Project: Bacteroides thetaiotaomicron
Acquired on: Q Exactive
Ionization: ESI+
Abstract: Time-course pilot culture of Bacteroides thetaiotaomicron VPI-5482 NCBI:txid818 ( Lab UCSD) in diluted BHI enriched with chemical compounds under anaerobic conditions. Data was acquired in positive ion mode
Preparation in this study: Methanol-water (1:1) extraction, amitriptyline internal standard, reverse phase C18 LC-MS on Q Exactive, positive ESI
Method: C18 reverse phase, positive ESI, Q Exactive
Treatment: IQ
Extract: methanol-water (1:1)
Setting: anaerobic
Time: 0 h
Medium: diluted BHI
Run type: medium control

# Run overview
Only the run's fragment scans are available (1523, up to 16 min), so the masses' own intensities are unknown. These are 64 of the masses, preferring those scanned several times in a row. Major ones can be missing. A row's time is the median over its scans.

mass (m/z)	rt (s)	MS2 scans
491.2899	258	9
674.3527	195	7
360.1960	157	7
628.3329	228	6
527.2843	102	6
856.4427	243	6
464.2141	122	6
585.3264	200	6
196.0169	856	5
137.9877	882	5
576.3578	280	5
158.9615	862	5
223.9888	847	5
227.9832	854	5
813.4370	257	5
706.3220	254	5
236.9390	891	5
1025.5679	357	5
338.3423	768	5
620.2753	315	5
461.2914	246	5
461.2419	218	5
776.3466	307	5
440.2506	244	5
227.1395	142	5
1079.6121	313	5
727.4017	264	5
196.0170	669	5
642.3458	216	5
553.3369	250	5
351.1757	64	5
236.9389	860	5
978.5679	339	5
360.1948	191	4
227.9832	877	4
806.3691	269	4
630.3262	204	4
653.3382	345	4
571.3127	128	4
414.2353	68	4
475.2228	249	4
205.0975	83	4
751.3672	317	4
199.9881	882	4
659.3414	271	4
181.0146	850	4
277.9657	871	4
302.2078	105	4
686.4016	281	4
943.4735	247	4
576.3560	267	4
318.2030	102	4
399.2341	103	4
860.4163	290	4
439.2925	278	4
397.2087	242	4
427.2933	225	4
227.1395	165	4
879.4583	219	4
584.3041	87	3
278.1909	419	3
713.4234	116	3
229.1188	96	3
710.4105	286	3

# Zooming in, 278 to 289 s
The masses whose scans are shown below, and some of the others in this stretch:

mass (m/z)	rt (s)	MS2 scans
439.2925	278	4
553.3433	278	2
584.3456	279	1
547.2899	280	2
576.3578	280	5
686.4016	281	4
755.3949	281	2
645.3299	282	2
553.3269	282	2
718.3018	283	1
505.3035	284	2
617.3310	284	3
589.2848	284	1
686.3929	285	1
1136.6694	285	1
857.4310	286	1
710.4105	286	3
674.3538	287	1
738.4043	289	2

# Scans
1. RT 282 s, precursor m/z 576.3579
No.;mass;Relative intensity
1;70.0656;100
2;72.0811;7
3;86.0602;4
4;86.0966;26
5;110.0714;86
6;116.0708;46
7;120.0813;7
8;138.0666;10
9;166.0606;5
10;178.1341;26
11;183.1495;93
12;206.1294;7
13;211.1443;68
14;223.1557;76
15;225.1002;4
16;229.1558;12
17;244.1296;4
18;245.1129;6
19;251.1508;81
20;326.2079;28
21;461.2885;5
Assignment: Low-mass fragments fit 138.0666 C6H8N3O+, 120.0813 C8H10N+, 116.0708 C5H10NO2+, 110.0714 C5H8N3+, 86.0966 C5H12N+, 72.0811 C4H10N+, 70.0656 C4H8N+. Commonly read as 110.0714 (histidine immonium), 86.0966 (leucine or isoleucine immonium), 70.0656 (proline immonium), though other structures fit. No formula scored well. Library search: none.

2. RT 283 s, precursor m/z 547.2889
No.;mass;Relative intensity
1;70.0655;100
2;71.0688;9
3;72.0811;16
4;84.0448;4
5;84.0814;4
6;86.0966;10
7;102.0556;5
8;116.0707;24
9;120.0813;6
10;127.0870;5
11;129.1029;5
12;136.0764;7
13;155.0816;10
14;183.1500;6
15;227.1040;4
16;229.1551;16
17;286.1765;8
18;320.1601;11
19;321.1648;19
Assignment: Ion C26H39N6O7+, likely [M+H]+ of C26H38N6O7; structure open. A better scan would help confirm this.
Peaks: 320.1601 C16H22N3O4+; 286.1765 C13H24N3O4+; 229.1551 C11H21N2O3+; 227.1040 C11H11N6+; 183.1500 C10H19N2O+; 155.0816 C7H11N2O2+; 136.0764 C8H10NO+; 129.1029 C6H13N2O+; 127.0870 C6H11N2O+; 120.0813 C8H10N+; 116.0707 C5H10NO2+; 102.0556 C4H8NO2+; 86.0966 C5H12N+; 84.0814 C5H10N+; 84.0448 C4H6NO+; 72.0811 C4H10N+; 70.0655 C4H8N+

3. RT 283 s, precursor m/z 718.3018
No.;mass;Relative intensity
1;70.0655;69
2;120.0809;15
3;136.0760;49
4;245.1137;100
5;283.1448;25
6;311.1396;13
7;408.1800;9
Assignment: Low-mass fragments fit 136.0760 C8H10NO+, 120.0809 C8H10N+, 70.0655 C4H8N+. Commonly read as 136.0760 (tyrosine immonium), 120.0809 (phenylalanine immonium), 70.0655 (proline immonium), though other structures fit. No formula scored well. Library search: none.

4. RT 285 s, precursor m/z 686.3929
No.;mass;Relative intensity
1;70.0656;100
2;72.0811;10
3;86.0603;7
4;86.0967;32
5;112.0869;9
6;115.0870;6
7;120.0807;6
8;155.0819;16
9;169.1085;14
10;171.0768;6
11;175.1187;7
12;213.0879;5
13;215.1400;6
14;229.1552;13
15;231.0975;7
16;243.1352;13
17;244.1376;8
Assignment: Low-mass fragments fit 171.0768 C7H11N2O3+, 169.1085 C7H13N4O+, 155.0819 C7H11N2O2+, 120.0807 C8H10N+, 115.0870 C5H11N2O+, 112.0869 C5H10N3+, 86.0967 C5H12N+, 86.0603 C4H8NO+, 72.0811 C4H10N+, 70.0656 C4H8N+. Commonly read as 86.0967 (leucine or isoleucine immonium), 70.0656 (proline immonium), though other structures fit. No formula scored well. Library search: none.

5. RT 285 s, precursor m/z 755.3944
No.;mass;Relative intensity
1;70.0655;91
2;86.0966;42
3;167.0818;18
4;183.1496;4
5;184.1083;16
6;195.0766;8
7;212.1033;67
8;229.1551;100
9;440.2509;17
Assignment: Ion C33H55N8O12+, likely [M+H]+ of C33H54N8O12; structure open.
Peaks: 229.1551 C11H21N2O3+; 212.1033 C9H14N3O3+; 195.0766 C9H11N2O3+; 184.1083 C8H14N3O2+; 183.1496 C10H19N2O+; 167.0818 C8H11N2O2+; 86.0966 C5H12N+; 70.0655 C4H8N+

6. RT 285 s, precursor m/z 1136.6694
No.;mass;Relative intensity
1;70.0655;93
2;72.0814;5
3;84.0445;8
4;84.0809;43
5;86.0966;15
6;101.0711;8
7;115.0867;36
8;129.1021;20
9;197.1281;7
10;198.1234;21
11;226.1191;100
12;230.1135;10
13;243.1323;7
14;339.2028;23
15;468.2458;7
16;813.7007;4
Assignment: Low-mass fragments fit 129.1021 C6H13N2O+, 115.0867 C5H11N2O+, 101.0711 C4H9N2O+, 86.0966 C5H12N+, 84.0809 C5H10N+, 84.0445 C4H6NO+, 72.0814 C4H10N+, 70.0655 C4H8N+. Commonly read as 86.0966 (leucine or isoleucine immonium), 84.0809 (lysine or pipecolate immonium), 70.0655 (proline immonium), though other structures fit. No formula scored well. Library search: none.

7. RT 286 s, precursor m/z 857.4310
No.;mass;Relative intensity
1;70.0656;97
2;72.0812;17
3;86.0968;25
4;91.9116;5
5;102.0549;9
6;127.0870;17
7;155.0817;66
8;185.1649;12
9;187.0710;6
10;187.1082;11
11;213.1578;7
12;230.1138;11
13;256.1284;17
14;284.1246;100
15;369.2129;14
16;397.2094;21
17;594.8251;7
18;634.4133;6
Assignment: Low-mass fragments fit 155.0817 C7H11N2O2+, 127.0870 C6H11N2O+, 102.0549 C4H8NO2+, 86.0968 C5H12N+, 72.0812 C4H10N+, 70.0656 C4H8N+. Commonly read as 86.0968 (leucine or isoleucine immonium), 70.0656 (proline immonium), though other structures fit. No formula scored well. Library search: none.

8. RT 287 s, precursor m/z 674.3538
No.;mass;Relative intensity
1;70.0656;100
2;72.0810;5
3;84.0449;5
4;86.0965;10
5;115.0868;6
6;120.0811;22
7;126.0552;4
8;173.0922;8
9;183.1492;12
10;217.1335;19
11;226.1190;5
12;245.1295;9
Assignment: Tentatively CC(C)C(NC(=O)C(CO)NC(=O)C(CCC(N)=O)NC(=O)C1CCCN1C(=O)C1CCCN1C(=O)C(N)Cc1ccccc1)C(=O)O or a related isomer (C32H47N7O9, [M+H]+). Likely class: Polypeptides.
Peaks: 245.1295 C14H17N2O2+; 226.1190 C10H16N3O3+; 217.1335 C13H17N2O+; 183.1492 C10H19N2O+; 173.0922 C7H13N2O3+; 126.0552 C6H8NO2+; 120.0811 C8H10N+; 115.0868 C5H11N2O+; 86.0965 C5H12N+; 84.0449 C4H6NO+; 72.0810 C4H10N+; 70.0656 C4H8N+

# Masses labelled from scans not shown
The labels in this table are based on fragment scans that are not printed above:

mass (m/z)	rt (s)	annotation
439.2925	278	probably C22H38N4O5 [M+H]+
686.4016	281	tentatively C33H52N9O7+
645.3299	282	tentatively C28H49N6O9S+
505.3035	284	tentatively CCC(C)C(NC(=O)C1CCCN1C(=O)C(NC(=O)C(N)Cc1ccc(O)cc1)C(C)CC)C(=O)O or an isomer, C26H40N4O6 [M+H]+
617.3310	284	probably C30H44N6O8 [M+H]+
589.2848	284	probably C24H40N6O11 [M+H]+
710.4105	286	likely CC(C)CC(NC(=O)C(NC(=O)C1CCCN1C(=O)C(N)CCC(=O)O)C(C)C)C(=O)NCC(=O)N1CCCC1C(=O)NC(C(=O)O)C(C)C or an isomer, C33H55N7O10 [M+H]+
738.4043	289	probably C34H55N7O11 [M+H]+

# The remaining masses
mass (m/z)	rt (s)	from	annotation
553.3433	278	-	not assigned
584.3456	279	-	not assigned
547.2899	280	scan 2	probably C26H38N6O7 [M+H]+
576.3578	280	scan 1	not assigned
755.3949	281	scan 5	probably C33H54N8O12 [M+H]+
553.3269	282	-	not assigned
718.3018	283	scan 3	not assigned
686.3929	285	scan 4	not assigned
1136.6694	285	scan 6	not assigned
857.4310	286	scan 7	not assigned
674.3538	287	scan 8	tentatively CC(C)C(NC(=O)C(CO)NC(=O)C(CCC(N)=O)NC(=O)C1CCCN1C(=O)C1CCCN1C(=O)C(N)Cc1ccccc1)C(=O)O or an isomer, C32H47N7O9 [M+H]+